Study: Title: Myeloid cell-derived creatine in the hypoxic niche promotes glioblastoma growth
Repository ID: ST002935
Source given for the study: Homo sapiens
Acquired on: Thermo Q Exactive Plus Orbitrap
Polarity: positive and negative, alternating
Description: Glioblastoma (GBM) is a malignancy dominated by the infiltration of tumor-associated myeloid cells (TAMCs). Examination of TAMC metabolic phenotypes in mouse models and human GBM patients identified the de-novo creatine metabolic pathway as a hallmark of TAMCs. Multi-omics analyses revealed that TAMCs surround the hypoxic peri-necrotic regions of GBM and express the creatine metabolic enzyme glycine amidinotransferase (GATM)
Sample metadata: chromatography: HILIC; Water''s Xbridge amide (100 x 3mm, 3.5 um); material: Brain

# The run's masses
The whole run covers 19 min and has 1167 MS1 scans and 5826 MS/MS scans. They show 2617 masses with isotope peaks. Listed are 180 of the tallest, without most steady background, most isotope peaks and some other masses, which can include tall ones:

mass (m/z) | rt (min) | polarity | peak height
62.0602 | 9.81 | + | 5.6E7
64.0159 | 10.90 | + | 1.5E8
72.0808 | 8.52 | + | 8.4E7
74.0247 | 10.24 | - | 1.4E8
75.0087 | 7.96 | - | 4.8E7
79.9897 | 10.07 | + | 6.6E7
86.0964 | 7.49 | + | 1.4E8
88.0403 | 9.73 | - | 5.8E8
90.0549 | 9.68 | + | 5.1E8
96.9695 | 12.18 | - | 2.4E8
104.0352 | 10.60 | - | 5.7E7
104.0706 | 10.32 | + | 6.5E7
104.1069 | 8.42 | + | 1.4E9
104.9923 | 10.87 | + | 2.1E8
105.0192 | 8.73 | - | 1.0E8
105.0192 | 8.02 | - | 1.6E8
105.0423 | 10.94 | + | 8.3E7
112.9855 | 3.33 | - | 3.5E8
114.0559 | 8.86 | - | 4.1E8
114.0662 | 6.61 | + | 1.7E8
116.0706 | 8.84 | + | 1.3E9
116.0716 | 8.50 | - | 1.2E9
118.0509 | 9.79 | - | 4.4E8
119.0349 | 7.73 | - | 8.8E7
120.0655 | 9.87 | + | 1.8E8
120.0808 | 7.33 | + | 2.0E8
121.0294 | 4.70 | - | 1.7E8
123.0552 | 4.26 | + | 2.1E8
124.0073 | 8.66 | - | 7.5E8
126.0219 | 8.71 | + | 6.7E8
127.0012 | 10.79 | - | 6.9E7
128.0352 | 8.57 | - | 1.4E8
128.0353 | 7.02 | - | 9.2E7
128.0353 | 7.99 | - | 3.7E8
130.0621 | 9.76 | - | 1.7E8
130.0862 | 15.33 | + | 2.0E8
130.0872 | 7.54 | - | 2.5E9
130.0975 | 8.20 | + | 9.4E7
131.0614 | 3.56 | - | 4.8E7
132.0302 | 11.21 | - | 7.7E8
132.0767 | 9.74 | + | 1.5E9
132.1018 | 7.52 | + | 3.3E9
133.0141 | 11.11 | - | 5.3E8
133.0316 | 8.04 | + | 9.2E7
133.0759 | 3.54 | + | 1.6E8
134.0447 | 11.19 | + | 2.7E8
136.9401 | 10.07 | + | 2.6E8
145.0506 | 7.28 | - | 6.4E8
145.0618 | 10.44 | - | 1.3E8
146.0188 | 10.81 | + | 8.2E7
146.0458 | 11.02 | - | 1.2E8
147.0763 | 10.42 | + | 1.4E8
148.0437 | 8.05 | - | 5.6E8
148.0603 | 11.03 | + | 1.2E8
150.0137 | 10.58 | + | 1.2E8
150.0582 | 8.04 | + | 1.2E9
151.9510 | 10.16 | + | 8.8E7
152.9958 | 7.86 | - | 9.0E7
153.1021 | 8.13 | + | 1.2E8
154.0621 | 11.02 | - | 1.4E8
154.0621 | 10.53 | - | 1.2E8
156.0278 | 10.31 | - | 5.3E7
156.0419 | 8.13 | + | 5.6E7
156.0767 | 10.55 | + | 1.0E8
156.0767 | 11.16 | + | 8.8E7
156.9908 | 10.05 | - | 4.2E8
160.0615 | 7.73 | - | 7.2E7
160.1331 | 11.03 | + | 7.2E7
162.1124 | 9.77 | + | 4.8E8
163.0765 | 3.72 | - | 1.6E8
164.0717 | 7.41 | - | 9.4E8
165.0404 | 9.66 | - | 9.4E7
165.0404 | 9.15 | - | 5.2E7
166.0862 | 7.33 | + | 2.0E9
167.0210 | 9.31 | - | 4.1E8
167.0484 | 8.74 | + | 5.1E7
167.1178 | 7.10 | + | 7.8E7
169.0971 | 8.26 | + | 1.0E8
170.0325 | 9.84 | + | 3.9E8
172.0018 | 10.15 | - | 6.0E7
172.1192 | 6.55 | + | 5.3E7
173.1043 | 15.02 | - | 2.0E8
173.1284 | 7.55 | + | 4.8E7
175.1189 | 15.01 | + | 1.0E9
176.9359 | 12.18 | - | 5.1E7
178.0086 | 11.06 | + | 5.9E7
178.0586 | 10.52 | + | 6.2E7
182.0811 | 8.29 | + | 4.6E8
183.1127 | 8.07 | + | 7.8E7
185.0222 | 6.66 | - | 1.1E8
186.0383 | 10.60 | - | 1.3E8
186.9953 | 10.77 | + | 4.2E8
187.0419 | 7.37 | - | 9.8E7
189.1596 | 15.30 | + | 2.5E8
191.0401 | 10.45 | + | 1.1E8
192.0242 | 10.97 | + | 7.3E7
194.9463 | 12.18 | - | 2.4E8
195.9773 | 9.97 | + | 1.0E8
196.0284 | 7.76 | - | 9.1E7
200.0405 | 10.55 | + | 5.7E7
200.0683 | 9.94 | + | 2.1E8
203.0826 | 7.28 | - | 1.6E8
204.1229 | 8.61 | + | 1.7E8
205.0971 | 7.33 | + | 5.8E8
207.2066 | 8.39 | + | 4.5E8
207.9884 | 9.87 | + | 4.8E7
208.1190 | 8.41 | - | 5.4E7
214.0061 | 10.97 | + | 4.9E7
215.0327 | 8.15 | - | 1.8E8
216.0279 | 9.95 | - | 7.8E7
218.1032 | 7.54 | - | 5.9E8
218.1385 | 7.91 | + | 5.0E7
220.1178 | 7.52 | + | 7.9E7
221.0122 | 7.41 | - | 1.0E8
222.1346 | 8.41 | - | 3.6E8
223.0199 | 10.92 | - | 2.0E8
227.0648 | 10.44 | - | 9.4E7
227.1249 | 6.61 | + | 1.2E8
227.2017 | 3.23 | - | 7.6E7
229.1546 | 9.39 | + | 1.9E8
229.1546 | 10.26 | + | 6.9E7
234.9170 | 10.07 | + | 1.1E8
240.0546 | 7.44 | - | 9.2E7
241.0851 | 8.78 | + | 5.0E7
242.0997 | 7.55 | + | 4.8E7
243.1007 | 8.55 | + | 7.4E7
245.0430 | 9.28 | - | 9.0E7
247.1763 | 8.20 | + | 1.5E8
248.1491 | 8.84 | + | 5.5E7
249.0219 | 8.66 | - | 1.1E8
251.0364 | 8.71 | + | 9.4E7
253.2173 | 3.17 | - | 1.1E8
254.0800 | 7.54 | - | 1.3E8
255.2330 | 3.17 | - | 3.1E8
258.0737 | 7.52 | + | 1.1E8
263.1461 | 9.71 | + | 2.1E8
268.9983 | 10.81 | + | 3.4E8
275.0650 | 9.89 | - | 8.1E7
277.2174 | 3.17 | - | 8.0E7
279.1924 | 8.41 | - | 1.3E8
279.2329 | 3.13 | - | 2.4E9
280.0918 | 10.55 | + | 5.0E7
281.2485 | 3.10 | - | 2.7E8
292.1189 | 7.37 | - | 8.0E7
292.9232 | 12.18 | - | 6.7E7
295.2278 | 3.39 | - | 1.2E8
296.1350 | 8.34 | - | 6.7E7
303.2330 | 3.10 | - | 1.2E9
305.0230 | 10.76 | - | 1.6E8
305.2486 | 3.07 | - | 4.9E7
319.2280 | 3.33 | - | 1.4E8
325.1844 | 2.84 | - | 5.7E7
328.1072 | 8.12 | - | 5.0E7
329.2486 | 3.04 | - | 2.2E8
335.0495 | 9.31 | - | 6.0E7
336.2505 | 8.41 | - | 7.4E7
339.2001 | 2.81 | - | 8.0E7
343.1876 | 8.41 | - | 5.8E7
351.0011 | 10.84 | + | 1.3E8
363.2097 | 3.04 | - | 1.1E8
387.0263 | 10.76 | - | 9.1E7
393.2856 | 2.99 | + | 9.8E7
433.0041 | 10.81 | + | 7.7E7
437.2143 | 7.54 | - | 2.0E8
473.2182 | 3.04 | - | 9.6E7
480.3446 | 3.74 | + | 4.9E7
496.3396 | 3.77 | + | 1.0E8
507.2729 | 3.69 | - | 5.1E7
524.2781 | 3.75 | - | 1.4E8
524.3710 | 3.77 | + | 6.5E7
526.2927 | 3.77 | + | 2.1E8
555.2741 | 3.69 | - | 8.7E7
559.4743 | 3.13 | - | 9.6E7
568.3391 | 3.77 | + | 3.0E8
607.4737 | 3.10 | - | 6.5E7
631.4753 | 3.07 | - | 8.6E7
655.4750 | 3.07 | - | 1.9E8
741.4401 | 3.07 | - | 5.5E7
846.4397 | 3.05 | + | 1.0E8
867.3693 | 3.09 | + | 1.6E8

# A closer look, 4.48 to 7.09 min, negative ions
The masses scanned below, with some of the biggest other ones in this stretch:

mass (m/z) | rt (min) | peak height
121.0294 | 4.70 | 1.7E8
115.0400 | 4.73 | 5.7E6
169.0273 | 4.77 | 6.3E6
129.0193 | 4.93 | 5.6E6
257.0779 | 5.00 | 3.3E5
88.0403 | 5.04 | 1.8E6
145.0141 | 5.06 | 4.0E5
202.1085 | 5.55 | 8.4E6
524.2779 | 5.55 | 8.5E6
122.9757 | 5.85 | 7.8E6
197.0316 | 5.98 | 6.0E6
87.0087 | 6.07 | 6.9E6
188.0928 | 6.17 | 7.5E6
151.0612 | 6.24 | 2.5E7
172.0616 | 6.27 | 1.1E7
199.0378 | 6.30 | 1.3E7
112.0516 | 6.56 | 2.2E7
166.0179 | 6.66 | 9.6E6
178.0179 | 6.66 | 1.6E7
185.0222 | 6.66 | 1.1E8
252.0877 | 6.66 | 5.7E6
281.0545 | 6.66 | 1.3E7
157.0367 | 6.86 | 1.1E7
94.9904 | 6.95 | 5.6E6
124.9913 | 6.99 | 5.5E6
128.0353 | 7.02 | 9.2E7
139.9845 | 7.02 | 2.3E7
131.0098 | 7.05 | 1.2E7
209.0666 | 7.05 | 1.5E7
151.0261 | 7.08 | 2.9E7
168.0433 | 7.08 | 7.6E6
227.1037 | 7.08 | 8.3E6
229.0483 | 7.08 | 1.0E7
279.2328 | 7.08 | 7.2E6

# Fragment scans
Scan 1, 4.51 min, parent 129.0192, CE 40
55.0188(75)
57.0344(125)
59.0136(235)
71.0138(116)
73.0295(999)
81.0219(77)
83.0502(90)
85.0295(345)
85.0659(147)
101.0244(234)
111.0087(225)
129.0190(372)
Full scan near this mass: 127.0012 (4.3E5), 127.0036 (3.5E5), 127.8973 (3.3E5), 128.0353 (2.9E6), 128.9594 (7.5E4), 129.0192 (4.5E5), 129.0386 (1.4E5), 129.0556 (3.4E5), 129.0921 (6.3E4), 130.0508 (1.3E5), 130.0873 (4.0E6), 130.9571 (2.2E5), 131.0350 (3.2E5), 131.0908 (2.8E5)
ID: Ion formula C5H5O4-; adduct and structure open.
Peak assignments: 55.0188 C3H3O- (C2H2O3 lost); 57.0344 C3H5O- (C2O3 lost); 59.0136 C2H3O2- (C3H2O2 lost); 71.0138 C3H3O2- (C2H2O2 lost); 73.0295 C3H5O2- (C2O2 lost); 85.0295 C4H5O2- (CO2 lost); 101.0244 C4H5O3- (CO lost); 111.0087 C5H3O3- (H2O lost); 129.0190 C5H5O4- (precursor)

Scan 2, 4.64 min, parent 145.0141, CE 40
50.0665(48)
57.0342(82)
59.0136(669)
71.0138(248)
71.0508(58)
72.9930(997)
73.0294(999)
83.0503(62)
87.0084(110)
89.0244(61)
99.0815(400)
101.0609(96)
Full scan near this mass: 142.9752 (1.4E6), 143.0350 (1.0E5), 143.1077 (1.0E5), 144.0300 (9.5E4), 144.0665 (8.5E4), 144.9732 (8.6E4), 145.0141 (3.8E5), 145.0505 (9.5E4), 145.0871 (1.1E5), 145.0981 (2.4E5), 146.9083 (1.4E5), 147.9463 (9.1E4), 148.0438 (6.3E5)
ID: Ion formula C5H5O5-; adduct and structure open.
Peak assignments: 57.0342 C3H5O- (C2O4 lost); 59.0136 C2H3O2- (C3H2O3 lost); 71.0138 C3H3O2- (C2H2O3 lost); 72.9930 C2HO3- (C3H4O2 lost); 73.0294 C3H5O2- (C2O3 lost); 87.0084 C3H3O3- (C2H2O2 lost); 89.0244 C3H5O3- (C2O2 lost)

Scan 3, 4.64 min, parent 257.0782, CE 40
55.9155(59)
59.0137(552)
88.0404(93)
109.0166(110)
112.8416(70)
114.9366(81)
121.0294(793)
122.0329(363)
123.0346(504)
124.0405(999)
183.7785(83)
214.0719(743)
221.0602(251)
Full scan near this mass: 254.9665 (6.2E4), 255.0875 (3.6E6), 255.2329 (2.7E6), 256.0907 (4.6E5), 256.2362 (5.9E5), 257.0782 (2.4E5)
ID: C10H13N2O6-; most likely C10H14N2O6 as [M-H]-. No structure assigned.
Structure candidates for C10H14N2O6 [M-H]-, most likely first: 5-Hydroxymethyl-deoxyuridine, O=c1[nH]c(=O)n(C2CC(O)C(CO)O2)cc1CO: 0.20; 5-Methyluridine, Cc1cn(C2OC(CO)C(O)C2O)c(=O)[nH]c1=O: 0.09; 1-Methylpseudouridine, Cn1cc(C2OC(CO)C(O)C2O)c(=O)[nH]c1=O: 0.04; O=c1ccn(C2OC(CO)C(O)C2CO)c(=O)[nH]1: 0.03; not listed: 0.64
Peak assignments: 59.0137 C2H3O2-; 88.0404 C3H6NO2-; 109.0166 C5H3NO2-•; 121.0294 C7H5O2-; 124.0405 C6H6NO2-; 214.0719 C9H12NO5- (HNCO lost)

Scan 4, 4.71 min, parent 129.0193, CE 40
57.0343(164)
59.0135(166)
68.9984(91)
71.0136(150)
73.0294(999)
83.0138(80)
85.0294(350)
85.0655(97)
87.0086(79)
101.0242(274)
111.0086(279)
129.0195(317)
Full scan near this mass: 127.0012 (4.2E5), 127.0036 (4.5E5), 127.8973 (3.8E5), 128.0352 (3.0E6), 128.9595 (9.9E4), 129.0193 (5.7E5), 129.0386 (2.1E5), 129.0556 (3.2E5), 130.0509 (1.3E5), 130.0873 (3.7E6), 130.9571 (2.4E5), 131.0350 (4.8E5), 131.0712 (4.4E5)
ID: Ion formula C5H5O4-; adduct and structure open.
Peak assignments: 57.0343 C3H5O- (C2O3 lost); 59.0135 C2H3O2- (C3H2O2 lost); 68.9984 C3HO2- (C2H4O2 lost); 71.0136 C3H3O2- (C2H2O2 lost); 73.0294 C3H5O2- (C2O2 lost); 83.0138 C4H3O2- (CH2O2 lost); 85.0294 C4H5O2- (CO2 lost); 87.0086 C3H3O3- (C2H2O lost); 101.0242 C4H5O3- (CO lost); 111.0086 C5H3O3- (H2O lost); 129.0195 C5H5O4- (precursor)

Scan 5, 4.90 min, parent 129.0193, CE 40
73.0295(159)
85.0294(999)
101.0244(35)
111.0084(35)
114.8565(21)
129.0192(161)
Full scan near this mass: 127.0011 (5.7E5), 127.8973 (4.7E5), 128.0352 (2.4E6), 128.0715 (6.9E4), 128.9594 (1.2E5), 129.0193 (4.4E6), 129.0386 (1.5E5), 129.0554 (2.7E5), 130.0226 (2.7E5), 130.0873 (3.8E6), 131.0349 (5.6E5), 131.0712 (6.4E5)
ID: Ion formula C5H5O4-; adduct and structure open.
Peak assignments: 73.0295 C3H5O2- (C2O2 lost); 85.0294 C4H5O2- (CO2 lost); 129.0192 C5H5O4- (precursor)

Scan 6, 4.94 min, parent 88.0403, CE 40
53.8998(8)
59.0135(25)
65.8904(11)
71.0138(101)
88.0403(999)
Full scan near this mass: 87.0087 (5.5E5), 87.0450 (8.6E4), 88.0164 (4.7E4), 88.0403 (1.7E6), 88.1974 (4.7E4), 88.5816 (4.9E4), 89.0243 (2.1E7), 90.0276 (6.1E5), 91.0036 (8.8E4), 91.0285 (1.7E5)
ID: Ion formula C3H6NO2-; adduct and structure open.
Peak assignments: 59.0135 C2H3O2- (CH3N lost); 71.0138 C3H3O2- (NH3 lost); 88.0403 C3H6NO2- (precursor)

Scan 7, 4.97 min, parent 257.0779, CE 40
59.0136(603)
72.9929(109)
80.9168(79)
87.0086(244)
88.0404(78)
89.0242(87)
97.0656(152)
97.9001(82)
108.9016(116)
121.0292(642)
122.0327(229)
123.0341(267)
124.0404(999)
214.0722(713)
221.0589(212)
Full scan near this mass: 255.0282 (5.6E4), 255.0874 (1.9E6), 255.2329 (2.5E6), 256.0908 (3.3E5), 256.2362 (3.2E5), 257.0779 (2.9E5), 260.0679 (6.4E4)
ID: C10H13N2O6-; most likely C10H14N2O6 as [M-H]-. No structure assigned.
Structure candidates for C10H14N2O6 [M-H]-, most likely first: 5-Hydroxymethyl-deoxyuridine, O=c1[nH]c(=O)n(C2CC(O)C(CO)O2)cc1CO: 0.20; 5-Methyluridine, Cc1cn(C2OC(CO)C(O)C2O)c(=O)[nH]c1=O: 0.09; 1-Methylpseudouridine, Cn1cc(C2OC(CO)C(O)C2O)c(=O)[nH]c1=O: 0.04; O=c1ccn(C2OC(CO)C(O)C2CO)c(=O)[nH]1: 0.03; not listed: 0.64
Peak assignments: 59.0136 C2H3O2-; 72.9929 C2HO3-; 87.0086 C3H3O3-; 88.0404 C3H6NO2-; 89.0242 C3H5O3-; 97.0656 C6H9O-; 121.0292 C7H5O2-; 124.0404 C6H6NO2-; 214.0722 C9H12NO5- (HNCO lost)

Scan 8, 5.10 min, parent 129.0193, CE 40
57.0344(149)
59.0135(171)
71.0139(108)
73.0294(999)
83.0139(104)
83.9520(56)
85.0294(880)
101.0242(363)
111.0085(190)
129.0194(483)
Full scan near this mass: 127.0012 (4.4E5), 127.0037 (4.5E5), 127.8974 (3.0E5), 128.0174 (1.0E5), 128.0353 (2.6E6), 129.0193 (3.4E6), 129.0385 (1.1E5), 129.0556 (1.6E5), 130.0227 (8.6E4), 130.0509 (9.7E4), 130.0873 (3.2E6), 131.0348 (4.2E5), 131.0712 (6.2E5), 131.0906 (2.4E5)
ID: Ion formula C5H5O4-; adduct and structure open.
Peak assignments: 57.0344 C3H5O- (C2O3 lost); 59.0135 C2H3O2- (C3H2O2 lost); 71.0139 C3H3O2- (C2H2O2 lost); 73.0294 C3H5O2- (C2O2 lost); 83.0139 C4H3O2- (CH2O2 lost); 85.0294 C4H5O2- (CO2 lost); 101.0242 C4H5O3- (CO lost); 111.0085 C5H3O3- (H2O lost); 129.0194 C5H5O4- (precursor)

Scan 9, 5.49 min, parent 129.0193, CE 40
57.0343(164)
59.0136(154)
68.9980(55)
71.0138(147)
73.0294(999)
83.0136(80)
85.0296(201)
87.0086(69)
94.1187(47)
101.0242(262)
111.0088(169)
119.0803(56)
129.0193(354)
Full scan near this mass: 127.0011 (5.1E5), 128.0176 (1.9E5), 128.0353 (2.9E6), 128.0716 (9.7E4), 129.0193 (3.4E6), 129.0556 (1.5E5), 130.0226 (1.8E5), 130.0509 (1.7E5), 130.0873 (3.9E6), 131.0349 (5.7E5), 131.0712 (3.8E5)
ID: Ion formula C5H5O4-; adduct and structure open.
Peak assignments: 57.0343 C3H5O- (C2O3 lost); 59.0136 C2H3O2- (C3H2O2 lost); 68.9980 C3HO2- (C2H4O2 lost); 71.0138 C3H3O2- (C2H2O2 lost); 73.0294 C3H5O2- (C2O2 lost); 83.0136 C4H3O2- (CH2O2 lost); 85.0296 C4H5O2- (CO2 lost); 87.0086 C3H3O3- (C2H2O lost); 101.0242 C4H5O3- (CO lost); 111.0088 C5H3O3- (H2O lost); 129.0193 C5H5O4- (precursor)

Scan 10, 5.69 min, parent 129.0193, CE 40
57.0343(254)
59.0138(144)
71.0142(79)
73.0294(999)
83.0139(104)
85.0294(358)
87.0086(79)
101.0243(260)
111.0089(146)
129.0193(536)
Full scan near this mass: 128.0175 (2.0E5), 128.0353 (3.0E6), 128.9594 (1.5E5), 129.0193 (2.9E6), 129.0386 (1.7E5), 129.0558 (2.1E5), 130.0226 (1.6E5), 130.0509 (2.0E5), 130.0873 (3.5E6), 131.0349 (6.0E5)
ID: Ion formula C5H5O4-; adduct and structure open.
Peak assignments: 57.0343 C3H5O- (C2O3 lost); 59.0138 C2H3O2- (C3H2O2 lost); 71.0142 C3H3O2- (C2H2O2 lost); 73.0294 C3H5O2- (C2O2 lost); 83.0139 C4H3O2- (CH2O2 lost); 85.0294 C4H5O2- (CO2 lost); 87.0086 C3H3O3- (C2H2O lost); 101.0243 C4H5O3- (CO lost); 111.0089 C5H3O3- (H2O lost); 129.0193 C5H5O4- (precursor)

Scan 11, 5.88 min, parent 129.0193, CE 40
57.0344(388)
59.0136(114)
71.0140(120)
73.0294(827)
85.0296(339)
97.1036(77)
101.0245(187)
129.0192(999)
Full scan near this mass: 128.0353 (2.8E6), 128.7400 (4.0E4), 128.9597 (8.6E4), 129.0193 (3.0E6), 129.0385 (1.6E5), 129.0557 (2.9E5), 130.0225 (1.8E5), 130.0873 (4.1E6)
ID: Ion formula C5H5O4-; adduct and structure open.
Peak assignments: 57.0344 C3H5O- (C2O3 lost); 59.0136 C2H3O2- (C3H2O2 lost); 71.0140 C3H3O2- (C2H2O2 lost); 73.0294 C3H5O2- (C2O2 lost); 85.0296 C4H5O2- (CO2 lost); 101.0245 C4H5O3- (CO lost); 129.0192 C5H5O4- (precursor)

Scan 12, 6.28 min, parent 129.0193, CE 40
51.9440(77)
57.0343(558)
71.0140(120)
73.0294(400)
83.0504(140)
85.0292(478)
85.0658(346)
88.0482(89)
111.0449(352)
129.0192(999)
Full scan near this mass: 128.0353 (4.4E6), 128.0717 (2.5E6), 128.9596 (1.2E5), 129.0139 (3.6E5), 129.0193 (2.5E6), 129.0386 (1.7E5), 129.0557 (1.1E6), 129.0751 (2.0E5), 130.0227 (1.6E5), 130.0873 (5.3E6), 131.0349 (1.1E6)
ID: Ion formula C5H5O4-; adduct and structure open.
Peak assignments: 57.0343 C3H5O- (C2O3 lost); 71.0140 C3H3O2- (C2H2O2 lost); 73.0294 C3H5O2- (C2O2 lost); 85.0292 C4H5O2- (CO2 lost); 129.0192 C5H5O4- (precursor)

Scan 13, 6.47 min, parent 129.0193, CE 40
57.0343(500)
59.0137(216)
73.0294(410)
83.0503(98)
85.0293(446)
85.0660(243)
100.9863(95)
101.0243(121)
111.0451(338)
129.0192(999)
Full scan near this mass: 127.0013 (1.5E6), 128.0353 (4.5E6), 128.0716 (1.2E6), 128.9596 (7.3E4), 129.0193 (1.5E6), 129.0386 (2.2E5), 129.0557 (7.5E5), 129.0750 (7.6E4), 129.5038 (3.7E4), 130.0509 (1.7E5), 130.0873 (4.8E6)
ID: Ion formula C5H5O4-; adduct and structure open.
Peak assignments: 57.0343 C3H5O- (C2O3 lost); 59.0137 C2H3O2- (C3H2O2 lost); 73.0294 C3H5O2- (C2O2 lost); 85.0293 C4H5O2- (CO2 lost); 101.0243 C4H5O3- (CO lost); 129.0192 C5H5O4- (precursor)

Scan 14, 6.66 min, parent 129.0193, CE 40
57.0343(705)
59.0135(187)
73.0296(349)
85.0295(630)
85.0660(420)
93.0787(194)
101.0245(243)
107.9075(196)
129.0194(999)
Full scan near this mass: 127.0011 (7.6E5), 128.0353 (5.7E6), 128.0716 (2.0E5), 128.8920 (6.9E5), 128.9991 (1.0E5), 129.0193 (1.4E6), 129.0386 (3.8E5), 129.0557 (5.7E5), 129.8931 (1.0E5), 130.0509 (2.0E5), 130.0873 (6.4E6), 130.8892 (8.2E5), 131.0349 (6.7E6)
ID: Ion formula C5H5O4-; adduct and structure open.
Peak assignments: 57.0343 C3H5O- (C2O3 lost); 59.0135 C2H3O2- (C3H2O2 lost); 73.0296 C3H5O2- (C2O2 lost); 85.0295 C4H5O2- (CO2 lost); 101.0245 C4H5O3- (CO lost); 129.0194 C5H5O4- (precursor)

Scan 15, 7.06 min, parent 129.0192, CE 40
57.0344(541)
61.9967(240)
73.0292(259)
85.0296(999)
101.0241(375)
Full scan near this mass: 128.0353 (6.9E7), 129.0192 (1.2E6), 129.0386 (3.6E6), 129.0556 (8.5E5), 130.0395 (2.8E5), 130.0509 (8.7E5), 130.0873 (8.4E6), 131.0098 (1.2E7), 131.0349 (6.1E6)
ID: Ion formula C5H5O4-; adduct and structure open.
Peak assignments: 57.0344 C3H5O- (C2O3 lost); 73.0292 C3H5O2- (C2O2 lost); 85.0296 C4H5O2- (CO2 lost); 101.0241 C4H5O3- (CO lost)

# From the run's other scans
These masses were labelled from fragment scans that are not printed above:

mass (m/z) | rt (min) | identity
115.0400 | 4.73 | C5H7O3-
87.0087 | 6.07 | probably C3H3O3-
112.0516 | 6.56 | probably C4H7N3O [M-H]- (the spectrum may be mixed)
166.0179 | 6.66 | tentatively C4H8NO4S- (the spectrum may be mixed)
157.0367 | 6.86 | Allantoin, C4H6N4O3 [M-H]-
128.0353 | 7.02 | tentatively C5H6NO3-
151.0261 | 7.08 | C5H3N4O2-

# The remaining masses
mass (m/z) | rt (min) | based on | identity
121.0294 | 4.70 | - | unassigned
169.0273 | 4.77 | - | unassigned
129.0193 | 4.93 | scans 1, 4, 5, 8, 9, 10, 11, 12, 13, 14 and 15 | C5H5O4-
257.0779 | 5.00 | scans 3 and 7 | probably C10H14N2O6 [M-H]-
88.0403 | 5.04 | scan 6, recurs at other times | C3H6NO2- (perhaps background, or a peak's tail)
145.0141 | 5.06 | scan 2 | C5H5O5-
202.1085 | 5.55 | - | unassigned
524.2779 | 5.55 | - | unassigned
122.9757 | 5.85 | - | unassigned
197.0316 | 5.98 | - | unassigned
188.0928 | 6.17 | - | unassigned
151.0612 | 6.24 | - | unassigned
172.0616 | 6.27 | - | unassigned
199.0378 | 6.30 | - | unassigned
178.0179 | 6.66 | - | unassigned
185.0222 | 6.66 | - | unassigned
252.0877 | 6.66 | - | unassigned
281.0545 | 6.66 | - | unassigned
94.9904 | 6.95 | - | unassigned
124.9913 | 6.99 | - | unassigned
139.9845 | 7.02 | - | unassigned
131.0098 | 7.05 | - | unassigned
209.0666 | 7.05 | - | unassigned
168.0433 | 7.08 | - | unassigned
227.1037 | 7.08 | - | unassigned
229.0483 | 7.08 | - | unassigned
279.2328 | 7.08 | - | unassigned